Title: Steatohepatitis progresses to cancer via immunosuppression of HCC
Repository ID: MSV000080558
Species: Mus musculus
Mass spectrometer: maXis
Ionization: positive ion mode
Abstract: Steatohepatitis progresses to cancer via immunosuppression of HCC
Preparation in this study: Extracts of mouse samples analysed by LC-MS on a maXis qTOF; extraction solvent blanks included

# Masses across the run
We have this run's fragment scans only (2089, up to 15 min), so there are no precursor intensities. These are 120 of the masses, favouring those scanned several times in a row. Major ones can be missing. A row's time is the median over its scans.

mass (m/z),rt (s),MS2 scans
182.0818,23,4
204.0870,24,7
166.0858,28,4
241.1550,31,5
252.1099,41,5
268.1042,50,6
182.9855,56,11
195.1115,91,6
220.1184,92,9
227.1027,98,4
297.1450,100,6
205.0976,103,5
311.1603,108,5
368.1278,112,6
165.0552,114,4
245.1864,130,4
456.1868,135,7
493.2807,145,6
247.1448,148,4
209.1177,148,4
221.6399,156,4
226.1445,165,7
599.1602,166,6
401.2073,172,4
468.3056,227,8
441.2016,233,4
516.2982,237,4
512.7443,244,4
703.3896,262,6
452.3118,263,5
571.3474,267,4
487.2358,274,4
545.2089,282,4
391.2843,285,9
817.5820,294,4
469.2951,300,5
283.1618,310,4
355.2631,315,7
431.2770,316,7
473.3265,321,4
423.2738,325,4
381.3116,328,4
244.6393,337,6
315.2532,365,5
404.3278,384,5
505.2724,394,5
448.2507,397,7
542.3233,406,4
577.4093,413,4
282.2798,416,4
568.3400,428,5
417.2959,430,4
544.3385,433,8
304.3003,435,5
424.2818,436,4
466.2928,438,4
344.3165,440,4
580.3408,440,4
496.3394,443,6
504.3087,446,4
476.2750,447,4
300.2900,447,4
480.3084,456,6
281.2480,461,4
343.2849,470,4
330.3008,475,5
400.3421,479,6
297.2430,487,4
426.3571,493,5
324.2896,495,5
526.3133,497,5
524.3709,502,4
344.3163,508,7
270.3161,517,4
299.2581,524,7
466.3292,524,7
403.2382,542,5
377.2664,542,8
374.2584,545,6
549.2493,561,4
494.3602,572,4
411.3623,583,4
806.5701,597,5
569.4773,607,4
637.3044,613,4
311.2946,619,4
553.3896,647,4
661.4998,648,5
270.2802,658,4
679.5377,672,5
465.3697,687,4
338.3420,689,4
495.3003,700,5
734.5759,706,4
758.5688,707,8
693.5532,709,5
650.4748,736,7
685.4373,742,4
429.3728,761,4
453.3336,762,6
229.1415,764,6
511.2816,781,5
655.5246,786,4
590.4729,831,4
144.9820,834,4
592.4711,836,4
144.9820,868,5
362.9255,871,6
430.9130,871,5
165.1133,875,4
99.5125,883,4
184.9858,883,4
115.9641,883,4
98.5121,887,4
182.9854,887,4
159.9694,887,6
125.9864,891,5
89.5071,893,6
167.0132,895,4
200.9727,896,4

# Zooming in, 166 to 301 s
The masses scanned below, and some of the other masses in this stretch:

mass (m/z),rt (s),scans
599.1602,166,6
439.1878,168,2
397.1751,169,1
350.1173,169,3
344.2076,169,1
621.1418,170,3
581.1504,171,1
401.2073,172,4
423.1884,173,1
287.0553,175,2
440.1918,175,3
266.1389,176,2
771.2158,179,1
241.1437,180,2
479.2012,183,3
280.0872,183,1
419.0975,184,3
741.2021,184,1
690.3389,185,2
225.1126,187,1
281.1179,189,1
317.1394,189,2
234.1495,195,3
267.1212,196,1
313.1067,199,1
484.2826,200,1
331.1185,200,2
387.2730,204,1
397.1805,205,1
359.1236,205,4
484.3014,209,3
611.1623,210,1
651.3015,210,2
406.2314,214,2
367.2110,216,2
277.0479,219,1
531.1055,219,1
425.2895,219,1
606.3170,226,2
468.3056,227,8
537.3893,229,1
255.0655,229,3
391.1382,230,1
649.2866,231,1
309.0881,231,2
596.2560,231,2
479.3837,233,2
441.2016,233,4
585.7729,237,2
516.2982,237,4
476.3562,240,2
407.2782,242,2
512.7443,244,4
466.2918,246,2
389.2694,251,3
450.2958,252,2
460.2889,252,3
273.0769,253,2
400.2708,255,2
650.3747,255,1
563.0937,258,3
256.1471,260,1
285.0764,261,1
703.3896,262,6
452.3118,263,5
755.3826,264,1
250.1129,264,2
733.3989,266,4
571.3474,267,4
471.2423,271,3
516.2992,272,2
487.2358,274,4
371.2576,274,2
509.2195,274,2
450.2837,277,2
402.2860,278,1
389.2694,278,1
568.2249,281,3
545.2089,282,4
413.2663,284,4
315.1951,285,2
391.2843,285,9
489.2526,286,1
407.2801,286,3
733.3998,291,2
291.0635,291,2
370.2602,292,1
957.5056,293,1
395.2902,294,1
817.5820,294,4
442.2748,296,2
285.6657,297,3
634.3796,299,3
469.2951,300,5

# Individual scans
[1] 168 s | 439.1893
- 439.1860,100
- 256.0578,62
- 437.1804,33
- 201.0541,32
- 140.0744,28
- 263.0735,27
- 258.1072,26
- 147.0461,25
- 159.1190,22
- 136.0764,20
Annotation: Tentative composition C24H27N2O6+. A better scan would help confirm this.
Peak assignments:
  136.0764: C8H10NO+
  201.0541: C12H9O3+
  256.0578: C14H10NO4+
  439.1860: C24H27N2O6+ precursor

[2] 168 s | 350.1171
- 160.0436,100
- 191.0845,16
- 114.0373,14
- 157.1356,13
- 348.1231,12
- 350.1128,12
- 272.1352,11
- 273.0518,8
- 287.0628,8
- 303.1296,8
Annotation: [M+H]+ of C16H19N3O4S; a weak lead is Ampicillin, CC1(C)SC2C(NC(=O)C(N)c3ccccc3)C(=O)N2C1C(=O)O or something close to it.
Peak assignments:
  114.0373: C5H8NS+
  160.0436: C6H10NO2S+
  350.1128: C16H20N3O4S+ precursor

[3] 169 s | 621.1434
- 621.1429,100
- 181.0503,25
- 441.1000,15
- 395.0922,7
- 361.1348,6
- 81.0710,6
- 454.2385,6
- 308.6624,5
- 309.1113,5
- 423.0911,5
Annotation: Tentative composition C26H30NaO16+. A better scan would help confirm this.

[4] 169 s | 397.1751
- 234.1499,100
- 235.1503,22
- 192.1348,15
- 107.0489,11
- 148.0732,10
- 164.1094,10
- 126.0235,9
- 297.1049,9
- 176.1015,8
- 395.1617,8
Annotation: Tentative composition C19H29N2O5S+. A better scan would help confirm this.
Peak assignments:
  107.0489: C7H7O+
  126.0235: C2H8NO3S+
  164.1094: C7H18NOS+
  297.1049: C17H17N2OS+

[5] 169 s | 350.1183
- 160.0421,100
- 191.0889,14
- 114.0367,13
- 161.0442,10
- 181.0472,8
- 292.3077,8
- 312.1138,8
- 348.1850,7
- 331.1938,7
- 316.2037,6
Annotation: [M+H]+ of C16H19N3O4S; a weak lead is Ampicillin, CC1(C)SC2C(NC(=O)C(N)c3ccccc3)C(=O)N2C1C(=O)O or something close to it. A better scan would help confirm this.
Peak assignments:
  114.0367: C5H8NS+
  160.0421: C6H10NO2S+
  191.0889: C12H15S+

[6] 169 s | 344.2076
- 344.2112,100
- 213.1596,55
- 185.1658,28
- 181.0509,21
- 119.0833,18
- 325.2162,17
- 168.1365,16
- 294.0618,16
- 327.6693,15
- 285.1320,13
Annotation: Precursor loses C3H9N to 285.1320.

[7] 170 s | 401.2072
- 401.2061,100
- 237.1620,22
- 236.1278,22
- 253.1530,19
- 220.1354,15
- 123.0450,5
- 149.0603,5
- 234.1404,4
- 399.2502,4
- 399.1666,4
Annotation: C22H29N2O5+; most likely C22H28N2O5 as [M+H]+. No structure assigned. Likely class: Phenols. A better scan would help confirm this.
Possible structures for C22H28N2O5 [M+H]+ (probability):
  O=C(CCc1ccc(O)cc1)NCCCCNC(=O)CCc1ccc(O)c(O)c1 (in silico): 0.20
  none of these: 0.80
Peak assignments:
  123.0450: C7H7O2+
  149.0603: C9H9O2+
  236.1278: C13H18NO3+
  253.1530: C13H21N2O3+
  401.2061: C22H29N2O5+ precursor

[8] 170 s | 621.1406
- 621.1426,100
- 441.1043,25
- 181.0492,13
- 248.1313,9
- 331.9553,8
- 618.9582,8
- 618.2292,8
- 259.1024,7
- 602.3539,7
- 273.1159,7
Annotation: Ranked ion formulas (unconfirmed): C23H29N2O18+ 0.08.

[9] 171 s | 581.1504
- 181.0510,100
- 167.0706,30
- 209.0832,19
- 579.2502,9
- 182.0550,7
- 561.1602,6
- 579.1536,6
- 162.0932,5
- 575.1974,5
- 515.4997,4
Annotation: Tentative composition C26H29O15+.
Peak assignments:
  167.0706: C9H11O3+
  181.0510: C9H9O4+

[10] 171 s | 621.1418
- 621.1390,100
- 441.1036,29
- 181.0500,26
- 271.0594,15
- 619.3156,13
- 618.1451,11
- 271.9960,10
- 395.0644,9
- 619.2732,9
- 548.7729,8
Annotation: Tentative composition C26H30NaO16+. A better scan would help confirm this.
Peak assignments:
  181.0500: C9H9O4+
  621.1390: C26H30NaO16+ precursor

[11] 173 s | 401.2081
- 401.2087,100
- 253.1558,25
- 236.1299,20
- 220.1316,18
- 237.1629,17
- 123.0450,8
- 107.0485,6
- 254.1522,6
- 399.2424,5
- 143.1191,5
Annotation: C22H29N2O5+; most likely C22H28N2O5 as [M+H]+. No structure assigned. Likely class: Phenols. A better scan would help confirm this.
Possible structures for C22H28N2O5 [M+H]+ (probability):
  O=C(CCc1ccc(O)cc1)NCCCCNC(=O)CCc1ccc(O)c(O)c1 (in silico): 0.20
  none of these: 0.80
Peak assignments:
  107.0485: C7H7O+
  123.0450: C7H7O2+
  143.1191: C7H15N2O+
  220.1316: C13H18NO2+
  236.1299: C13H18NO3+
  237.1629: C18H21+
  254.1522: C17H20NO+
  401.2087: C22H29N2O5+ precursor

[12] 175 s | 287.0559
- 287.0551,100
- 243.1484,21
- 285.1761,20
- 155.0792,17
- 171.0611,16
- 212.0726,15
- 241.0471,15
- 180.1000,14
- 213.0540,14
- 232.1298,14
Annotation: Tentative composition C15H11O6+. Much of the strong signal is not assigned to this ion.

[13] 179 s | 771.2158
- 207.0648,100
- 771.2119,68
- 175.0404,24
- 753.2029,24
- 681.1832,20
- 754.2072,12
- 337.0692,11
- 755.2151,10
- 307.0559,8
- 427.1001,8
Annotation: Tentative composition C37H39O18+. The call may need more than this one scan.
Peak assignments:
  175.0404: C10H7O3+
  207.0648: C11H11O4+
  337.0692: C19H13O6+
  427.1001: C22H19O9+
  681.1832: C34H33O15+ loss of C3H6O3
  753.2029: C37H37O17+ loss of H2O
  771.2119: C37H39O18+ precursor

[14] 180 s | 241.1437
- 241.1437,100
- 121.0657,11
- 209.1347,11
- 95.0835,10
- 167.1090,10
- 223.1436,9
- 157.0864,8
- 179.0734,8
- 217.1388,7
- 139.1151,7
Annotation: Ion formula C13H21O4+; adduct and structure open. A better scan would help confirm this.

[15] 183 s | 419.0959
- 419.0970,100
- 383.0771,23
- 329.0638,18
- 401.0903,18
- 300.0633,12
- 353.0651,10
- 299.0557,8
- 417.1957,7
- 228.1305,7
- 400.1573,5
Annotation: Ion formula C20H19O10+; adduct and structure open.

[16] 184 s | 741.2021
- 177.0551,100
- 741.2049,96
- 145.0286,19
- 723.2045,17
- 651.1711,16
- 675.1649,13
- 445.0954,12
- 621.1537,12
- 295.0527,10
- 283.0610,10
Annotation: Tentative composition C36H37O17+.
Possible structures for C36H36O17 [M+H]+ (probability):
  COc1cc(C=CC(=O)OC2C(OC3COC(c4c(O)cc5oc(-c6ccc(O)cc6)cc(=O)c5c4O)C(O)C3O)OC(CO)C(O)C2O)ccc1O: 0.19
  none of these: 0.81
Peak assignments:
  145.0286: C9H5O2+
  177.0551: C10H9O3+
  283.0610: C16H11O5+
  621.1537: C32H29O13+
  651.1711: C33H31O14+ loss of C3H6O3
  675.1649: C35H31O14+
  741.2049: C36H37O17+ precursor

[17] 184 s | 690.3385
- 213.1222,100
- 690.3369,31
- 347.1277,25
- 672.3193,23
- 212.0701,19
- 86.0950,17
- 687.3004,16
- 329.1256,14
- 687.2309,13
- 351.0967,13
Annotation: Low-mass fragments fit 86.0950 C5H12N+. Commonly read as 86.0950 (leucine or isoleucine immonium), though other structures fit.

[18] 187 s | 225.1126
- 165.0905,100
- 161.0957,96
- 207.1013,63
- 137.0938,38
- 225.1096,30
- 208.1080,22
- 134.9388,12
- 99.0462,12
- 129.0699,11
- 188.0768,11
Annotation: C12H17O4+; most likely C12H16O4 as [M+H]+. No structure assigned.
Peak assignments:
  129.0699: C10H9+
  161.0957: C11H13O+ loss of CH2O2 + H2O
  165.0905: C10H13O2+ loss of C2H4O2
  207.1013: C12H15O3+ loss of H2O
  225.1096: C12H17O4+ precursor

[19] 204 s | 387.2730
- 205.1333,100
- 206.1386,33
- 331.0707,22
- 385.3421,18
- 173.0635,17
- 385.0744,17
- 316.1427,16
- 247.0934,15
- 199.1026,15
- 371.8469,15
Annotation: Ion formula C20H36N4NaO2+; adduct and structure open. A better scan would help confirm this. Much of the strong signal is not assigned to this ion.

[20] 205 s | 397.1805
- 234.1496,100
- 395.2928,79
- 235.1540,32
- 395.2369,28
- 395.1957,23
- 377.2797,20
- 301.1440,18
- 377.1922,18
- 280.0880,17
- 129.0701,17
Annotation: Tentative composition C19H29N2O5S+. A better scan would help confirm this.
Peak assignments:
  129.0701: C10H9+

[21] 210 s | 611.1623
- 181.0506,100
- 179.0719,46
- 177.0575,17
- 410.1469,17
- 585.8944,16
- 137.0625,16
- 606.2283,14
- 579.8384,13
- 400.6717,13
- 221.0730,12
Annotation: Tentative composition C27H31O16+. A better scan would help confirm this. Much of the strong signal is not assigned to this ion.

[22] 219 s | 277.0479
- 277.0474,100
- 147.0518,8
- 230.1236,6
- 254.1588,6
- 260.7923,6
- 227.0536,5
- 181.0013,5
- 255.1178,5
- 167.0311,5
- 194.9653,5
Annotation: Ion formula C15H10NaO4+; adduct and structure open. Another ion of the same compound would help confirm this.

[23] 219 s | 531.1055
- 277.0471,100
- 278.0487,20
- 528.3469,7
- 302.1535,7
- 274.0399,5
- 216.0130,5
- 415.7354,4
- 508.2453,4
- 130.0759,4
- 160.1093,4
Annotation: Tentative composition C30H20NaO8+. Another ion of the same compound would help confirm this.

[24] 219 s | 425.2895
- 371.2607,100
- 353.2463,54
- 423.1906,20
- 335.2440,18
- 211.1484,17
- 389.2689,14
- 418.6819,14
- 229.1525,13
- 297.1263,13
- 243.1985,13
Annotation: Tentative composition C24H41O6+. Likely class: Steroids and steroid derivatives.
Peak assignments:
  211.1484: C16H19+
  335.2440: C17H35O6+ loss of C7H6
  353.2463: C24H33O2+
  371.2607: C24H35O3+ loss of 3 H2O
  389.2689: C24H37O4+ loss of 2 H2O

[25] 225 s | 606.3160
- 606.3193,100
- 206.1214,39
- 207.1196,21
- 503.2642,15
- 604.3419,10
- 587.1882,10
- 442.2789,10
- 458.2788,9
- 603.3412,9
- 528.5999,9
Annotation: No confident match or formula.

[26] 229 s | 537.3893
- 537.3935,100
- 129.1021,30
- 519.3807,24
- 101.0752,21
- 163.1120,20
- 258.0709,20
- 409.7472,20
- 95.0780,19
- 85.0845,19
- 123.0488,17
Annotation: Ion formula C30H53N2O6+; adduct and structure open. A better scan would help confirm this.

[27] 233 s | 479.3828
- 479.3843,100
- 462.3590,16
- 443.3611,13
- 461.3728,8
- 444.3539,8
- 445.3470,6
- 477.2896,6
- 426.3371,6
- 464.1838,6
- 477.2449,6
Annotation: Tentative composition C28H51N2O4+.

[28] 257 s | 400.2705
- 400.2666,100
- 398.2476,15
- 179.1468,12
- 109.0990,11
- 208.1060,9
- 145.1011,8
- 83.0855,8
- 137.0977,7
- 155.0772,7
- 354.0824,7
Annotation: Tentative composition C21H38NO6+. A better scan would help confirm this.

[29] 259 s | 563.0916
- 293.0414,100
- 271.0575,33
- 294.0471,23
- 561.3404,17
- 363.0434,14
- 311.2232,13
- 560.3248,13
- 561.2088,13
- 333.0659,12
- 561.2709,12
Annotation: Ion formula C30H20NaO10+; adduct and structure open. A better scan would help confirm this.

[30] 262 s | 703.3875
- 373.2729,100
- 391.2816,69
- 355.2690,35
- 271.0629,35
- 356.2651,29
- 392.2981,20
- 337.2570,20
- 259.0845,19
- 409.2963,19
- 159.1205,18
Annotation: Tentative composition C35H59O14+. A better scan would help confirm this.

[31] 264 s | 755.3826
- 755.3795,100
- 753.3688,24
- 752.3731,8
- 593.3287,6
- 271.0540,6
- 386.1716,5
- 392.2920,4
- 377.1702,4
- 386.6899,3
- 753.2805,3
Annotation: Tentative composition C36H60NaO15+. Another ion of the same compound would help confirm this.

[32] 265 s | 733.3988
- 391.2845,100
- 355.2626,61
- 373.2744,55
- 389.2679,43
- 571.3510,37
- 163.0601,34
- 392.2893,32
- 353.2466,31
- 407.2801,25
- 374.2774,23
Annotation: Tentative composition C36H61O15+. A better scan would help confirm this.
Possible structures for C36H60O15 [M+H]+ (probability):
  CC(CCC(=O)O)C1CCC2C3C(OC4OC(CO)C(O)C(O)C4O)CC4CC(O)CCC4(C)C3CC(OC3OC(CO)C(O)C(O)C3O)C12C: 0.10
  none of these: 0.90
Peak assignments:
  163.0601: C6H11O5+
  353.2466: C24H33O2+
  355.2626: C24H35O2+
  373.2744: C24H37O3+
  389.2679: C24H37O4+
  391.2845: C24H39O4+
  407.2801: C24H39O5+
  571.3510: C30H51O10+

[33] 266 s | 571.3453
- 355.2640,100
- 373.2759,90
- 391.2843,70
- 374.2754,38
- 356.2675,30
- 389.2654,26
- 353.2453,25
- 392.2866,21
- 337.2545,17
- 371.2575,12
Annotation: C30H51O10+; most likely C30H50O10 as [M+H]+. No structure assigned.

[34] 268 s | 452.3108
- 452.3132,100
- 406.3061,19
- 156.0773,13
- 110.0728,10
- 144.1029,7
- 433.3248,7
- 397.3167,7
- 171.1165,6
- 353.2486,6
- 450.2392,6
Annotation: C24H42N3O5+; most likely C24H41N3O5 as [M+H]+. No structure assigned. A better scan would help confirm this.
Peak assignments:
  144.1029: C7H14NO2+
  156.0773: C6H10N3O2+
  171.1165: C13H15+
  406.3061: C23H40N3O3+ loss of CH2O2
  452.3132: C24H42N3O5+ precursor

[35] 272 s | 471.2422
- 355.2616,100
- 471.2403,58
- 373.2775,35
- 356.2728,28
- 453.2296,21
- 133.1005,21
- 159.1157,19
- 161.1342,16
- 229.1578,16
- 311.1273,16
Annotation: Ion formula C24H39O7S+; adduct and structure open. A better scan would help confirm this. Much of the strong signal is not assigned to this ion.

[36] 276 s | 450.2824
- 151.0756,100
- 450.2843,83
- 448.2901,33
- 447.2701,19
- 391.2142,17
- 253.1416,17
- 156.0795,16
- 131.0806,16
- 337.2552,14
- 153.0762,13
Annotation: Tentative composition C25H40NO6+. A better scan would help confirm this.

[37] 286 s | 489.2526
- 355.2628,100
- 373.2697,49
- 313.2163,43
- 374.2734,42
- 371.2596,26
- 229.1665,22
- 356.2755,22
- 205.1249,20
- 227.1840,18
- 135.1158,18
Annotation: C24H41O8S+; most likely C24H40O8S as [M+H]+. No structure assigned. Likely class: Steroids and steroid derivatives. A better scan would help confirm this.
Possible structures for C24H40O8S [M+H]+ (probability):
  CC(CCC(=O)O)C1CCC2C3C(O)C(O)C4CC(OS(=O)(=O)O)CCC4(C)C3CCC12C: 0.13
  CC(CCC(=O)O)C1CCC2C3C(OS(=O)(=O)O)C(O)C4CC(O)CCC4(C)C3CCC12C: 0.03
  none of these: 0.84
Peak assignments:
  135.1158: C10H15+
  205.1249: C10H21O2S+
  227.1840: C14H27S+
  355.2628: C21H39O2S+
  371.2596: C21H39O3S+

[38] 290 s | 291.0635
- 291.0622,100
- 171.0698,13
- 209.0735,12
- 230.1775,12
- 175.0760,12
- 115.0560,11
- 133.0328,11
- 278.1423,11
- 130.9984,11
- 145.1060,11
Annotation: Tentative composition C16H12NaO4+. Another ion of the same compound would help confirm this. Much of the strong signal is not assigned to this ion.

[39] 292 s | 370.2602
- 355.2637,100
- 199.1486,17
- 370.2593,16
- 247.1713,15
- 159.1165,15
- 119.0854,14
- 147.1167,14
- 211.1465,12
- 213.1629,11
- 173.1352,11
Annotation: Tentative composition C20H36NO5+. The call may need more than this one scan. Much of the strong signal is not assigned to this ion.

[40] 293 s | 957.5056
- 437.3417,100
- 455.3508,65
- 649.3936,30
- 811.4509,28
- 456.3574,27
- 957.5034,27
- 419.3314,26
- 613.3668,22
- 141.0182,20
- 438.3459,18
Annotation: Tentative composition C48H77O19+.
Peak assignments:
  141.0182: C6H5O4+
  419.3314: C30H43O+
  437.3417: C30H45O2+
  455.3508: C30H47O3+
  613.3668: C36H53O8+
  811.4509: C42H67O15+
  957.5034: C48H77O19+ precursor

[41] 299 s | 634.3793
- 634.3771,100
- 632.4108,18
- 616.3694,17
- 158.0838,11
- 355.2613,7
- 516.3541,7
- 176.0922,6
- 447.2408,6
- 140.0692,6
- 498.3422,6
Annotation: Precursor loses H2O to 616.3694.

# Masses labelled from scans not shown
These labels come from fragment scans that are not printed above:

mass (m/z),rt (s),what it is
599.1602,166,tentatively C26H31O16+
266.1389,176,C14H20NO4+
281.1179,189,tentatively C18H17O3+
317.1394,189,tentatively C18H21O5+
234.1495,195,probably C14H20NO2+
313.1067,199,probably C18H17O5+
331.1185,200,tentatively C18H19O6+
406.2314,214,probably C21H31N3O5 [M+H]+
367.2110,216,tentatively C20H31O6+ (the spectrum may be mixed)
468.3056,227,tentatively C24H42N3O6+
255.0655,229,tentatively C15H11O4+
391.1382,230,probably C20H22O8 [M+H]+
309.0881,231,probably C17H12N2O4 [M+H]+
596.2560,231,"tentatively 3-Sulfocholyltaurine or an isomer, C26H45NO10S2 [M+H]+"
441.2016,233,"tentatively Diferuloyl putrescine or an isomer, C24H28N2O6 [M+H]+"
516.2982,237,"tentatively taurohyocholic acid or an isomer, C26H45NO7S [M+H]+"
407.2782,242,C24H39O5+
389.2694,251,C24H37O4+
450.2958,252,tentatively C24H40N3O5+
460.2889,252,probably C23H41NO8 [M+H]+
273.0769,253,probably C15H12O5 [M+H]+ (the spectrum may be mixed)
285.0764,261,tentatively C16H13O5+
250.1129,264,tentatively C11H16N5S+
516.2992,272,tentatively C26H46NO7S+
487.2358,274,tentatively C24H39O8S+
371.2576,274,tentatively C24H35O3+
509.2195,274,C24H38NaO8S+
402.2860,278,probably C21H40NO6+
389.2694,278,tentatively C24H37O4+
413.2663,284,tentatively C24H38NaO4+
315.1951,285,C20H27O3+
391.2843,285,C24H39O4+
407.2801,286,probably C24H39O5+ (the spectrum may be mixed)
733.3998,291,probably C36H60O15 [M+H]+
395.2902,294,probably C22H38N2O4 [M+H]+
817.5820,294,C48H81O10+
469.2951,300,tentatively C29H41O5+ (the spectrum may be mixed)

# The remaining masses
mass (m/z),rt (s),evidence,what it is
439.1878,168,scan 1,tentatively C24H27N2O6+
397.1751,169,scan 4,tentatively C19H29N2O5S+
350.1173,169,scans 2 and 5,"tentatively Ampicillin or an isomer, C16H19N3O4S [M+H]+"
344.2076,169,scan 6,unknown
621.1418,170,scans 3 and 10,tentatively C26H30NaO16+
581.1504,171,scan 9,tentatively C26H29O15+
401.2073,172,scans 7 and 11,probably C22H28N2O5 [M+H]+
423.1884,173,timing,probably [M+Na]+ of the molecule that gives 401.2073 (C22H28N2O5)
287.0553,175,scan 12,tentatively C15H11O6+ (the spectrum may be mixed)
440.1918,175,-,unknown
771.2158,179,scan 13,tentatively C37H39O18+
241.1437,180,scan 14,probably C13H21O4+
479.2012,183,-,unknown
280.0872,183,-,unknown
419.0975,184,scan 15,probably C20H19O10+
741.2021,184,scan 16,tentatively C36H37O17+
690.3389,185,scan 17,unknown
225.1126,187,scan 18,probably C12H16O4 [M+H]+
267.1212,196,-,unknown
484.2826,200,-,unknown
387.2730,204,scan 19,probably C20H36N4NaO2+ (the spectrum may be mixed)
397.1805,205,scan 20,tentatively C19H29N2O5S+
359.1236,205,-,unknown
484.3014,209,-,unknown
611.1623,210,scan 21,tentatively C27H31O16+ (the spectrum may be mixed)
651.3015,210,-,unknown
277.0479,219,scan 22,probably C15H10NaO4+
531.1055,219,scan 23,tentatively C30H20NaO8+
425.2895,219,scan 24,tentatively C24H41O6+
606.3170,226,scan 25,unknown
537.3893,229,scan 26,probably C30H53N2O6+
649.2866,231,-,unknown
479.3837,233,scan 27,tentatively C28H51N2O4+
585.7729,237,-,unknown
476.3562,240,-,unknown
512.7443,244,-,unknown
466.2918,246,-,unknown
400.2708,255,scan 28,tentatively C21H38NO6+
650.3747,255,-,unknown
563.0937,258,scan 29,probably C30H20NaO10+
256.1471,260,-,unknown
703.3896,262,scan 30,tentatively C35H59O14+
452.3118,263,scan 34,probably C24H41N3O5 [M+H]+
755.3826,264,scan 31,tentatively C36H60NaO15+
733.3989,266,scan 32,tentatively C36H61O15+
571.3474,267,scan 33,probably C30H50O10 [M+H]+
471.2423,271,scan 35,probably C24H39O7S+ (the spectrum may be mixed)
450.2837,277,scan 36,tentatively C25H40NO6+
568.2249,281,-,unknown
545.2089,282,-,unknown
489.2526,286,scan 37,probably C24H40O8S [M+H]+
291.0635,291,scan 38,tentatively C16H12NaO4+ (the spectrum may be mixed)
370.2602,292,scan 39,tentatively C20H36NO5+ (the spectrum may be mixed)
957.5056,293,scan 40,tentatively C48H77O19+
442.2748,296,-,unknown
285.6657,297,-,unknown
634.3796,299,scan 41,unknown

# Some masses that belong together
- At 172 s, 2 masses probably come from one molecule, C22H28N2O5: 401.2073 [M+H]+ and 423.1884 [M+Na]+.